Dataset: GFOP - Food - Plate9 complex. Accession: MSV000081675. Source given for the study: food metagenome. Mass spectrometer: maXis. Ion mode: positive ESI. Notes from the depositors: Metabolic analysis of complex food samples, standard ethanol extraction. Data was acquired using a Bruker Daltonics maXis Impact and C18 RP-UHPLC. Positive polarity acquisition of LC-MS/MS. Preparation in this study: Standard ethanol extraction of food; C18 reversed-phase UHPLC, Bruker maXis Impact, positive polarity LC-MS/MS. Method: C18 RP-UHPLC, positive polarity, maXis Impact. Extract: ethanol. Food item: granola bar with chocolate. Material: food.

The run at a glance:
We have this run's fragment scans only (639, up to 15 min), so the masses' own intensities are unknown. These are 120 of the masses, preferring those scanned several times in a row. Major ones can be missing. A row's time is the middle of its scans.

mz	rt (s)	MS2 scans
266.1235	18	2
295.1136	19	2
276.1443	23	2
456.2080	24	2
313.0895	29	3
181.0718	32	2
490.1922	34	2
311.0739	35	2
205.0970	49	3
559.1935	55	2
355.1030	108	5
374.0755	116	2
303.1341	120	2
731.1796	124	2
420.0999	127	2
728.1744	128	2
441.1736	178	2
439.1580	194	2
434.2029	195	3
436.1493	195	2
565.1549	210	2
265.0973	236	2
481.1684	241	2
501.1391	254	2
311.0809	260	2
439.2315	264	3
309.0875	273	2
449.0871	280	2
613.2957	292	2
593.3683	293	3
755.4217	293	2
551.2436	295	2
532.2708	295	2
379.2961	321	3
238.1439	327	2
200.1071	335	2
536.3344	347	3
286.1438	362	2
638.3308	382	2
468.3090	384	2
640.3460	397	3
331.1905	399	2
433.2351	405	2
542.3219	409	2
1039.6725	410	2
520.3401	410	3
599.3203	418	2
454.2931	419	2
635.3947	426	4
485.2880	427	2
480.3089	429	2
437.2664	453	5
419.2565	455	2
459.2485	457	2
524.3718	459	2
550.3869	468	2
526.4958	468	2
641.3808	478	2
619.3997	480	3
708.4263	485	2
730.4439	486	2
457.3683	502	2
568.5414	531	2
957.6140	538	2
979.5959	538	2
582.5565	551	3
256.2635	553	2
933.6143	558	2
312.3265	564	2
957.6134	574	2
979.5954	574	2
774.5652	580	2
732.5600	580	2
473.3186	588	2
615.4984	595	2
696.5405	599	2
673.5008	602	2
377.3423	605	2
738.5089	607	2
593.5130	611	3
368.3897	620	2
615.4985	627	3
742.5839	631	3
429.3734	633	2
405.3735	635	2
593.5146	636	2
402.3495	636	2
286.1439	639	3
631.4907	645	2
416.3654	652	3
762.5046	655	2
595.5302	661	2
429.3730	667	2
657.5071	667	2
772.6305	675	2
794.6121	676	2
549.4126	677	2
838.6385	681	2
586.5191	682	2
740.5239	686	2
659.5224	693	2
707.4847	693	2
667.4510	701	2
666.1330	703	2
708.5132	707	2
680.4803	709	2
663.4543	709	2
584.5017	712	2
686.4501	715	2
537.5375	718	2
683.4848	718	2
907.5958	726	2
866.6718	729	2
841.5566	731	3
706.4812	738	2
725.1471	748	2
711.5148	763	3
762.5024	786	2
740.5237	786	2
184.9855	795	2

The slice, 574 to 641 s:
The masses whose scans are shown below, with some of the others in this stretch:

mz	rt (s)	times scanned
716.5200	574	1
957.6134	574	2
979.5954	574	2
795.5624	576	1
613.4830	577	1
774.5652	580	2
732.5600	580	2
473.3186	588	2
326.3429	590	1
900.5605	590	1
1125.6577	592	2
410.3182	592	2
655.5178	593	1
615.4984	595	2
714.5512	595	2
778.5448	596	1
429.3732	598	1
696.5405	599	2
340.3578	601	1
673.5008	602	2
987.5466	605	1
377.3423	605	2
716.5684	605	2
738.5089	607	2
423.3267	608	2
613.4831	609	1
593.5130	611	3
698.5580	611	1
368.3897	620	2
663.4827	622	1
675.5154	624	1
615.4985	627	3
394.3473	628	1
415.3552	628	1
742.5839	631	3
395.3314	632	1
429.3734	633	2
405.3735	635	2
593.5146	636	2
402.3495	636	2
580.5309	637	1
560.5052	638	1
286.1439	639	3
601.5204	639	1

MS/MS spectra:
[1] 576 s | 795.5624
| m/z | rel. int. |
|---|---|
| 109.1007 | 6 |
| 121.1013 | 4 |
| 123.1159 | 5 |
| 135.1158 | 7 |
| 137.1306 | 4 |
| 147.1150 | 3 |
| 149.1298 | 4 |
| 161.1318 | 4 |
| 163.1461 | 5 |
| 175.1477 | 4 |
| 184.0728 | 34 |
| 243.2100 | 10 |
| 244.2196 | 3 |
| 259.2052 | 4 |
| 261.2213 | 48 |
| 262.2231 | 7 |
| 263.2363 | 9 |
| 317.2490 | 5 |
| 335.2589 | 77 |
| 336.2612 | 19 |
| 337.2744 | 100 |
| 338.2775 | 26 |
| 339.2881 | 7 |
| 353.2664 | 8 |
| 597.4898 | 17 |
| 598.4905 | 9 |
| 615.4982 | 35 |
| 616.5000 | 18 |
Precursor loses C6H12O6 to 615.4982. Low-mass fragments fit 135.1158 C10H15+, 109.1007 C8H13+.

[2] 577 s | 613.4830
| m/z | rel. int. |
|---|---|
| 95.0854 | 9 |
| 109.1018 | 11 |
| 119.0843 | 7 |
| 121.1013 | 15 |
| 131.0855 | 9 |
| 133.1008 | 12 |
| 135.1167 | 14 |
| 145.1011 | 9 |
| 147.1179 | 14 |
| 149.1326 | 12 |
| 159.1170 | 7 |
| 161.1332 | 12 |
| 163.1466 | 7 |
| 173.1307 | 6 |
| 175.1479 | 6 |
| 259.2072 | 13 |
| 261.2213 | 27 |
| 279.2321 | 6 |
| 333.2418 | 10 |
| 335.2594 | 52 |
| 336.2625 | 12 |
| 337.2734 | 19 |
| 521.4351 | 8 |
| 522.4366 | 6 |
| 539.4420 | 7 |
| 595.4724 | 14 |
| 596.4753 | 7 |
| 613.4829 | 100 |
Ion formula C39H65O5+; adduct and structure open. Likely class: Glycerolipids.
Peaks: 613.4829 C39H65O5+ precursor; 595.4724 C39H63O4+ (H2O lost); 521.4351 C36H57O2+ (C3H8O3 lost); 337.2734 C21H37O3+; 333.2418 C21H33O3+; 279.2321 C18H31O2+; 261.2213 C18H29O+; 175.1479 C13H19+; 159.1170 C12H15+; 149.1326 C11H17+; 145.1011 C11H13+; 135.1167 C10H15+; 133.1008 C10H13+; 131.0855 C10H11+; 121.1013 C9H13+; 119.0843 C9H11+; 109.1018 C8H13+; 95.0854 C7H11+

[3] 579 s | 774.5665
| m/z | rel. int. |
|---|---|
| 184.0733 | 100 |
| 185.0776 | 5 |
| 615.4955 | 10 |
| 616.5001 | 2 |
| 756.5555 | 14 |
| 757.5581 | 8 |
A weak lead: PC 34:2;O, C42H80NO9P, [M+H]+.
Peaks: 756.5555 C42H79NO8P+ (H2O lost); 615.4955 C39H67O5+; 184.0733 C5H15NO4P+

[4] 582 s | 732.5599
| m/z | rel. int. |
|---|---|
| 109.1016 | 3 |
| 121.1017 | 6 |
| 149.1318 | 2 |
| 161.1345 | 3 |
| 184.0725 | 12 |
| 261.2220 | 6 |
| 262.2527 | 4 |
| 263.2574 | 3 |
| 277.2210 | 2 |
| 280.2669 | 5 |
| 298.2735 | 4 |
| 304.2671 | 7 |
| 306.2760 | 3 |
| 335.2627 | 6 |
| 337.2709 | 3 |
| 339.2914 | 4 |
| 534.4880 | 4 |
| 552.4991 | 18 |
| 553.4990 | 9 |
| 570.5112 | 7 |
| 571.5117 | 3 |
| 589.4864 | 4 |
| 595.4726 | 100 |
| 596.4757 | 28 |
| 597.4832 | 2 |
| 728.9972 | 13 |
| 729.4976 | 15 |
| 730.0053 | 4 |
Ion formula C40H78NO10+; adduct and structure open.

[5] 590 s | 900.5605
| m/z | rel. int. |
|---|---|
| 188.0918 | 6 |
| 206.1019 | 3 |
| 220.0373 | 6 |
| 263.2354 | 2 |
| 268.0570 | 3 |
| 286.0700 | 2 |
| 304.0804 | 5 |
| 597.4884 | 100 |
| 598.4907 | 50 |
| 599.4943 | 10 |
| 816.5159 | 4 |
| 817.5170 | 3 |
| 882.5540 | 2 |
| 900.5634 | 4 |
Ion formula C47H83NO13P+; adduct and structure open. Likely class: Glycerophospholipids.
Peaks: 900.5634 C47H83NO13P+ precursor; 816.5159 C46H75NO9P+; 597.4884 C39H65O4+; 304.0804 C15H14NO6+; 220.0373 C7H11NO5P+; 188.0918 C8H14NO4+

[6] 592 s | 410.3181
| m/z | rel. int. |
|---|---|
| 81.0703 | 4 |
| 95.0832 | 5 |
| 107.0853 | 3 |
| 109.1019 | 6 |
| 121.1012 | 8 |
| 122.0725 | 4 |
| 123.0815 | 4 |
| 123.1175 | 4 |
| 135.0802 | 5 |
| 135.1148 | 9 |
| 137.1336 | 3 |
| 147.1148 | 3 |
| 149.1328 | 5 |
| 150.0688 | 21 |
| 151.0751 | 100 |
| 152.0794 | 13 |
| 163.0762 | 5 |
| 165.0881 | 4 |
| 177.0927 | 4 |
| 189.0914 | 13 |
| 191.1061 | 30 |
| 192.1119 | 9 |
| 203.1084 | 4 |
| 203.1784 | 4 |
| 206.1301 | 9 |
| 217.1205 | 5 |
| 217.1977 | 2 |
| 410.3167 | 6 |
Low-mass fragments fit 149.1328 C11H17+, 135.0802 C9H11O+, 121.1012 C9H13+.

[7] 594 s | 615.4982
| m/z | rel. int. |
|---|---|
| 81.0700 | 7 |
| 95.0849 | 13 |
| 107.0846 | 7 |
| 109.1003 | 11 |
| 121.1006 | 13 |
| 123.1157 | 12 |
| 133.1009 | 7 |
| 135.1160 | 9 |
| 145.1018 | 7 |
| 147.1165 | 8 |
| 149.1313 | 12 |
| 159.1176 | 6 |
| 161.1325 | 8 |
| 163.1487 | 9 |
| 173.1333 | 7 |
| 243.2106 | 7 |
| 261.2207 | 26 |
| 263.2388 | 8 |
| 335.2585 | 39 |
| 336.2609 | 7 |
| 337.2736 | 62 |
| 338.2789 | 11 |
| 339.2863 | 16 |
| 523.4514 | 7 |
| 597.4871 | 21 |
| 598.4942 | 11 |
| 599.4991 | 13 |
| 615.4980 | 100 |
Tentative composition C39H67O5+.
Peaks: 615.4980 C39H67O5+ precursor; 598.4942 C39H66O4+•; 597.4871 C39H65O4+ (H2O lost); 523.4514 C36H59O2+ (C3H8O3 lost); 337.2736 C21H37O3+; 335.2585 C21H35O3+; 261.2207 C18H29O+; 243.2106 C18H27+; 163.1487 C12H19+; 161.1325 C12H17+; 149.1313 C11H17+; 147.1165 C11H15+; 145.1018 C11H13+; 135.1160 C10H15+; 133.1009 C10H13+; 123.1157 C9H15+; 121.1006 C9H13+; 109.1003 C8H13+; 107.0846 C8H11+; 95.0849 C7H11+; 81.0700 C6H9+

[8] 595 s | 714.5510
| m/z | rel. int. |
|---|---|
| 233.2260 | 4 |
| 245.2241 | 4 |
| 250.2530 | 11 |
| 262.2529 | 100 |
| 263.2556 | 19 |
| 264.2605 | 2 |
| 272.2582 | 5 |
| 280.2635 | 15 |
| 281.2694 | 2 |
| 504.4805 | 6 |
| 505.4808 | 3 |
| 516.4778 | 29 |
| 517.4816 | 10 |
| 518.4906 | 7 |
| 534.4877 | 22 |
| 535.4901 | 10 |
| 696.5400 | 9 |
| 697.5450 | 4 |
A weak lead: HexCer 34:2;O3, C40H75NO9, [M+H]+.
Peaks: 696.5400 C40H74NO8+ (H2O lost); 534.4877 C34H64NO3+; 518.4906 C34H64NO2+; 516.4778 C34H62NO2+; 280.2635 C18H34NO+; 272.2582 C16H34NO2+; 262.2529 C18H32N+; 250.2530 C17H32N+; 233.2260 C17H29+

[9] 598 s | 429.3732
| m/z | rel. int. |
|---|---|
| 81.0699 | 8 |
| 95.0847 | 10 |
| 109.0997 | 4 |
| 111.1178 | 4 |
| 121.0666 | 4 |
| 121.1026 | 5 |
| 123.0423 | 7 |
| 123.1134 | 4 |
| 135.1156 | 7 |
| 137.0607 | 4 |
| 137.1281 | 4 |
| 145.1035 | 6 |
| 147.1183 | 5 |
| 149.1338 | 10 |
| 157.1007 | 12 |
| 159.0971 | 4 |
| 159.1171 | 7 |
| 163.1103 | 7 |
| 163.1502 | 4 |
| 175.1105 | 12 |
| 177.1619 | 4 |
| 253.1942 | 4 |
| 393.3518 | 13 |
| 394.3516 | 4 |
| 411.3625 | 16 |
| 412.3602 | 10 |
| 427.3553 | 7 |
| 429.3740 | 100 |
Precursor loses H2O to 411.3625, 2 H2O to 393.3518. Tentative formulas, best first: C29H49O2+ 0.94. Assuming C29H49O2+: fragment formulas: 411.3625 C29H47O+, 393.3518 C29H45+, 175.1105 C12H15O+, 159.1171 C12H15+, 157.1007 C12H13+, 135.1156 C10H15+, 95.0847 C7H11+, 81.0699 C6H9+.

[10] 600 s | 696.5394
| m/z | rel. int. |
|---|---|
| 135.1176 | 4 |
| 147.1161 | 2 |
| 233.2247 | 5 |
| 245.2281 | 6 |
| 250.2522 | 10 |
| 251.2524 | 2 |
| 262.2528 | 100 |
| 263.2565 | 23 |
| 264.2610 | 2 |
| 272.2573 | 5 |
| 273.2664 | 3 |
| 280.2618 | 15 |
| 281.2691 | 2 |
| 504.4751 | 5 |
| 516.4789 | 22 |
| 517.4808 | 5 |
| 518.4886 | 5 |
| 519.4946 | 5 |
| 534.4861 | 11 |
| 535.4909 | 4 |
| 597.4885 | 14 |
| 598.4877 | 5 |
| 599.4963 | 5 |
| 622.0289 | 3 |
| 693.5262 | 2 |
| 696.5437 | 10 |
Elutes with scan 8, and together they fit one molecule, C40H75NO9, as [M+H]+ there and [M+H-H2O]+ here. That would make the ion C40H74NO8+.
Peaks: 696.5437 C40H74NO8+ precursor; 597.4885 C39H65O4+; 534.4861 C34H64NO3+; 504.4751 C33H62NO2+; 280.2618 C18H34NO+; 272.2573 C16H34NO2+; 262.2528 C18H32N+; 250.2522 C17H32N+

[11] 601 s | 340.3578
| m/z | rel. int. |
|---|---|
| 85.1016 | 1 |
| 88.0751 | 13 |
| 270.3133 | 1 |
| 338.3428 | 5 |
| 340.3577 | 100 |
Ion C22H46NO+, likely [M+H]+ of C22H45NO; structure open.
Peaks: 340.3577 C22H46NO+ precursor; 88.0751 C4H10NO+; 85.1016 C6H13+
Candidates for C22H45NO [M+H]+, with the chance of each: N-octadecylbutanamide, CCCCCCCCCCCCCCCCCCNC(=O)CCC: 0.11; 4-octadecylmorpholine, CCCCCCCCCCCCCCCCCCN1CCOCC1: 0.06; 2-methyl-N-octadecylpropanamide, CCCCCCCCCCCCCCCCCCNC(=O)C(C)C: 0.03; other: 0.80

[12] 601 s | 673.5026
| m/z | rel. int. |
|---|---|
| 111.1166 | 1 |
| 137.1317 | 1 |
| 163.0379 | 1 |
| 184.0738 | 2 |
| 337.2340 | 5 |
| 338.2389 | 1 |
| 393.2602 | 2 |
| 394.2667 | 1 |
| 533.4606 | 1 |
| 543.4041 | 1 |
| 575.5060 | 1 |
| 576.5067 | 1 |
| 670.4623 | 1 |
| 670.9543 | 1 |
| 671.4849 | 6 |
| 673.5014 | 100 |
Tentative composition C39H70NaO7+.

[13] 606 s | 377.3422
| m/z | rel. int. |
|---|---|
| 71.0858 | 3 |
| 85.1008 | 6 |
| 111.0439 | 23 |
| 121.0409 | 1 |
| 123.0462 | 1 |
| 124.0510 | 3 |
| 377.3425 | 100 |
Likely 5-Nonadecylresorcinol, CCCCCCCCCCCCCCCCCCCc1cc(O)cc(O)c1 or a close isomer (C25H44O2, [M+H]+). Likely class: Phenols.
Peaks: 377.3425 C25H45O2+ precursor; 124.0510 C7H8O2+•; 111.0439 C6H7O2+; 85.1008 C6H13+; 71.0858 C5H11+

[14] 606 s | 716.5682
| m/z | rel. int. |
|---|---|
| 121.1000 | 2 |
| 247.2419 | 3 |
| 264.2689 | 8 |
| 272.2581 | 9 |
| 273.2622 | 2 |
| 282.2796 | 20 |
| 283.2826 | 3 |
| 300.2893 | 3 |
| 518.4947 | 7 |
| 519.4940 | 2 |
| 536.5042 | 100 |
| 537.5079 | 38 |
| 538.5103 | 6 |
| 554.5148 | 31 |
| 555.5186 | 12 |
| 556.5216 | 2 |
Ion C40H78NO9+, likely [M+H]+ of C40H77NO9; structure open. Likely class: Sphingolipids.
Peaks: 554.5148 C34H68NO4+; 536.5042 C34H66NO3+; 282.2796 C18H36NO+; 272.2581 C16H34NO2+; 264.2689 C18H34N+

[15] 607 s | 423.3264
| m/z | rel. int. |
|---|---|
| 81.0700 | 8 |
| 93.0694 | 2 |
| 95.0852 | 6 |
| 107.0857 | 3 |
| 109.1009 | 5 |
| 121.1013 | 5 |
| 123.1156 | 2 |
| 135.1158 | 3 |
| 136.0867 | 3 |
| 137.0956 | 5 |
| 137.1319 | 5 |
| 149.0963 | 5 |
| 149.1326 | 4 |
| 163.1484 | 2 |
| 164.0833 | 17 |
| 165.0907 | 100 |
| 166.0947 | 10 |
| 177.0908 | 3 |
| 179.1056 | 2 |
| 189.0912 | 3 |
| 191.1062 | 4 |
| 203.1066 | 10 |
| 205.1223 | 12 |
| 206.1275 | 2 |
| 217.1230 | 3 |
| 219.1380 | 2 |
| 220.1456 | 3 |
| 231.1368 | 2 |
Tentative composition C29H43O2+. Likely class: Prenol lipids.
Peaks: 205.1223 C13H17O2+; 203.1066 C13H15O2+; 191.1062 C12H15O2+; 165.0907 C10H13O2+; 164.0833 C10H12O2+•; 149.0963 C10H13O+; 137.1319 C10H17+; 137.0956 C9H13O+; 121.1013 C9H13+; 109.1009 C8H13+; 95.0852 C7H11+; 81.0700 C6H9+
Candidates, with the chance of each: Vatiquinone, CC(C)=CCCC(C)=CCCC(C)=CCCC(C)(O)CCC1=C(C)C(=O)C(C)=C(C)C1=O as [M+H-H2O]+: 0.07; CC(C=CC1C(C)CCCC1(C)C)=CC=CC1(C)CCc2c(C)c(O)c(C)c(C)c2O1 as [M+H]+: 0.06; CC(C)=CCCC(C)=CCCC(C)=CC=CC1(C)CCc2c(C)c(O)c(C)c(C)c2O1 as [M+H]+ (in silico): 0.04; other: 0.83

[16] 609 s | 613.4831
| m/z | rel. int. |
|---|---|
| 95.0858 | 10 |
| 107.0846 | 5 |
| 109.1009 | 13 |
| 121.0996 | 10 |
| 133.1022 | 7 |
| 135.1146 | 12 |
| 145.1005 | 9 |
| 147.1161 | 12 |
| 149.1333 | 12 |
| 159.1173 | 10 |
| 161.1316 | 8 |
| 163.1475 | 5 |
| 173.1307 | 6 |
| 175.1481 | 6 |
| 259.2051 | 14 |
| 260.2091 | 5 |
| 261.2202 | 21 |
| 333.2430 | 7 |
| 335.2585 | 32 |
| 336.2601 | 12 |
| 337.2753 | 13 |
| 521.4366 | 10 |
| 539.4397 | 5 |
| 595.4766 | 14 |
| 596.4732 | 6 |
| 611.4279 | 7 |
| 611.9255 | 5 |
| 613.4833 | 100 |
Ion C39H65O5+, likely [M+H]+ of C39H64O5; structure open.

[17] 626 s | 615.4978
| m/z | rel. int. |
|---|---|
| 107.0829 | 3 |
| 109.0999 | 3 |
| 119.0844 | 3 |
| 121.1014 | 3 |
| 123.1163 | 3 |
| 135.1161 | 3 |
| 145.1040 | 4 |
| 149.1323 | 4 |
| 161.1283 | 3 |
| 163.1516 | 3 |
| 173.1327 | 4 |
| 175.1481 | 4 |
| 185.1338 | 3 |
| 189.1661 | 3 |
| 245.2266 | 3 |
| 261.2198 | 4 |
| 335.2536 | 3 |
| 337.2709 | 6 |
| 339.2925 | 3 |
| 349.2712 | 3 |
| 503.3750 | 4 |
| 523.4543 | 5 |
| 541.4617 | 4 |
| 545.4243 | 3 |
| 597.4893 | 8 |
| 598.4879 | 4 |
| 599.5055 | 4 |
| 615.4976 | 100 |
Tentative composition C39H67O5+.

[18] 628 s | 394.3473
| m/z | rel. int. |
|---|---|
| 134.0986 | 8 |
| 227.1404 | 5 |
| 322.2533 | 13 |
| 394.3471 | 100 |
[M+H]+ of C28H43N; best candidate, uncertain: DODPA, CC(C)(C)CC(C)(C)c1ccc(Nc2ccc(C(C)(C)CC(C)(C)C)cc2)cc1. Likely class: Benzene and substituted derivatives.
Peaks: 394.3471 C28H44N+ precursor; 322.2533 C23H32N+ (C5H12 lost)
Candidates for C28H43N [M+H]+, with the chance of each: DODPA, CC(C)(C)CC(C)(C)c1ccc(Nc2ccc(C(C)(C)CC(C)(C)C)cc2)cc1: 0.67; CCC(C)CC(C)(C)c1ccc(Nc2ccc(C(C)(C)CC(C)(C)C)cc2)cc1: 0.03; other: 0.30

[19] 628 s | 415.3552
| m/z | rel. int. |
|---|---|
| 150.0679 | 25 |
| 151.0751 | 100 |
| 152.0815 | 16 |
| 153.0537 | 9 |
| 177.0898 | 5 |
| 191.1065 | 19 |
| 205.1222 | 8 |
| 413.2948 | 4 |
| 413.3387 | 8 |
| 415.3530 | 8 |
Tentative composition C28H47O2+. Likely class: Prenol lipids.
Peaks: 415.3530 C28H47O2+ precursor; 205.1222 C13H17O2+; 191.1065 C12H15O2+; 177.0898 C11H13O2+; 151.0751 C9H11O2+; 150.0679 C9H10O2+•
Candidates for C28H46O2 [M+H]+, with the chance of each: CC(C)=CCCC(C)CCCC(C)CCCC1(C)CCc2cc(O)c(C)c(C)c2O1: 0.28; CC(C)=CCCC(C)CCCC(C)CCCC1(C)CCc2c(C)c(O)cc(C)c2O1: 0.13; other: 0.59

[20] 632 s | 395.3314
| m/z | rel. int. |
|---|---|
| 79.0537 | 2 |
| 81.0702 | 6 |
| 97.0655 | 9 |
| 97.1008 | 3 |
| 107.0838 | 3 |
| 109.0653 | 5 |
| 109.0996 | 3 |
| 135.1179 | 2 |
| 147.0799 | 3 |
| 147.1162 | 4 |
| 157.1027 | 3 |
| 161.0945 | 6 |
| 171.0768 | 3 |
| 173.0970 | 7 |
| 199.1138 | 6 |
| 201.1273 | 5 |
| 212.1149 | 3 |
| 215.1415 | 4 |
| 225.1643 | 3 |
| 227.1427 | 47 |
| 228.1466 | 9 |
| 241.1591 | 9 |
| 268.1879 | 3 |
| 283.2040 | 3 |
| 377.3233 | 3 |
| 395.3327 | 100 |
Tentative formulas, best first: C28H43O+ 0.91. Assuming C28H43O+: peaks explained: 283.2040 C20H27O+, 241.1591 C17H21O+, 227.1427 C16H19O+, 225.1643 C17H21+, 201.1273 C14H17O+, 147.1162 C11H15+, 147.0799 C10H11O+, 109.0653 C7H9O+, 97.1008 C7H13+, 97.0655 C6H9O+, 81.0702 C6H9+, 79.0537 C6H7+.

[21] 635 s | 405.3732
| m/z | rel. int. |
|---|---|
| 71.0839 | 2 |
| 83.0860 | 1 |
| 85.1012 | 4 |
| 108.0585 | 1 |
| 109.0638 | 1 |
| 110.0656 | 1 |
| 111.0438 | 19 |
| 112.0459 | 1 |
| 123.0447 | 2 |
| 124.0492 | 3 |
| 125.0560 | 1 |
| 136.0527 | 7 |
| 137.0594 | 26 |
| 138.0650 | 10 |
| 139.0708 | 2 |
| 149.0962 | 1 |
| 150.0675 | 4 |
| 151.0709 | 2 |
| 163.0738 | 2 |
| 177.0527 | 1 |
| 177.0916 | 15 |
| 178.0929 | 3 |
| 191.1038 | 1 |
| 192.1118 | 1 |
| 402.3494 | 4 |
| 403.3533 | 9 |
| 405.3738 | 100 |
Ion formula C27H49O2+; adduct and structure open. A better scan would help confirm this.

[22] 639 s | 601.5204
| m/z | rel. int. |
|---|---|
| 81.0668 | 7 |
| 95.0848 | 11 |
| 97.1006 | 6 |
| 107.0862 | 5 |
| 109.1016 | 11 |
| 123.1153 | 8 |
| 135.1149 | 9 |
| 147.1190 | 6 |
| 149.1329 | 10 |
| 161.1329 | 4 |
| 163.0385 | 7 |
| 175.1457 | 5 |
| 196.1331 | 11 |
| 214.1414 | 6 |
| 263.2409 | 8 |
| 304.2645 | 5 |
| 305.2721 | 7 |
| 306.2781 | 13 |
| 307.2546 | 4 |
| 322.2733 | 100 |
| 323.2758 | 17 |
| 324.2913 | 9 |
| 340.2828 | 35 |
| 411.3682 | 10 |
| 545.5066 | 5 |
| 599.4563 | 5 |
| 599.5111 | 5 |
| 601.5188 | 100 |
Low-mass fragments fit 149.1329 C11H17+, 109.1016 C8H13+, 97.1006 C7H13+, 95.0848 C7H11+.

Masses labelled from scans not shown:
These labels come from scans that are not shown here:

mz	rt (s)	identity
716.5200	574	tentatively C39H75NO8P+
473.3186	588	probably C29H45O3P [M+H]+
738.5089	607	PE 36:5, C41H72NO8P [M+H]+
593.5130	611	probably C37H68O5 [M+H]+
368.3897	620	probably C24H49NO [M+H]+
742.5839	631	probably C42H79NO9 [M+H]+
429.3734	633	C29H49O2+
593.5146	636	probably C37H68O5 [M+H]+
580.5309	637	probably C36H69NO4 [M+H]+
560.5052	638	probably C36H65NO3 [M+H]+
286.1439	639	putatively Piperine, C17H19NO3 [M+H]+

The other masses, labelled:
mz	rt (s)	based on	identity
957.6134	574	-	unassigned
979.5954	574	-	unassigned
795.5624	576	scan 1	unassigned
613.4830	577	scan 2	C39H65O5+
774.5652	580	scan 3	tentatively PC 34:2;O, C42H80NO9P [M+H]+
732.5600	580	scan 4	probably C40H78NO10+
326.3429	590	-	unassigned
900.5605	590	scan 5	C47H83NO13P+
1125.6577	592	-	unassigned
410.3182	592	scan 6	unassigned
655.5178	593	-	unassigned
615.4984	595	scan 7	tentatively C39H67O5+
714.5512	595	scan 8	tentatively HexCer 34:2;O3, C40H75NO9 [M+H]+
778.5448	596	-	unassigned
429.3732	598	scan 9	unassigned
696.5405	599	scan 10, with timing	probably [M+H-H2O]+ of the molecule that gives 714.5512 (tentatively HexCer 34:2;O3)
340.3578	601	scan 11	probably C22H45NO [M+H]+
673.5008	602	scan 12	tentatively C39H70NaO7+
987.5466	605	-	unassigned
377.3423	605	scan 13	likely 5-Nonadecylresorcinol or an isomer, C25H44O2 [M+H]+
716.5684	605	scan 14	probably C40H77NO9 [M+H]+
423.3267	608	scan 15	tentatively C29H43O2+
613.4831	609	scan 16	probably C39H64O5 [M+H]+
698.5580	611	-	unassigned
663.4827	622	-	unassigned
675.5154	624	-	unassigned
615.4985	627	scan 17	tentatively C39H67O5+
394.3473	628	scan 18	tentatively DODPA, C28H43N [M+H]+, usually a lab contaminant
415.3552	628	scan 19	tentatively C28H47O2+
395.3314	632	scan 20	unassigned
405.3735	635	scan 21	probably C27H49O2+
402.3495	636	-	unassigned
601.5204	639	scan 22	unassigned

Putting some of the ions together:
- At 595 s, 2 masses probably come from one molecule, tentatively HexCer 34:2;O3 (C40H75NO9): 714.5512 [M+H]+ and 696.5405 [M+H-H2O]+.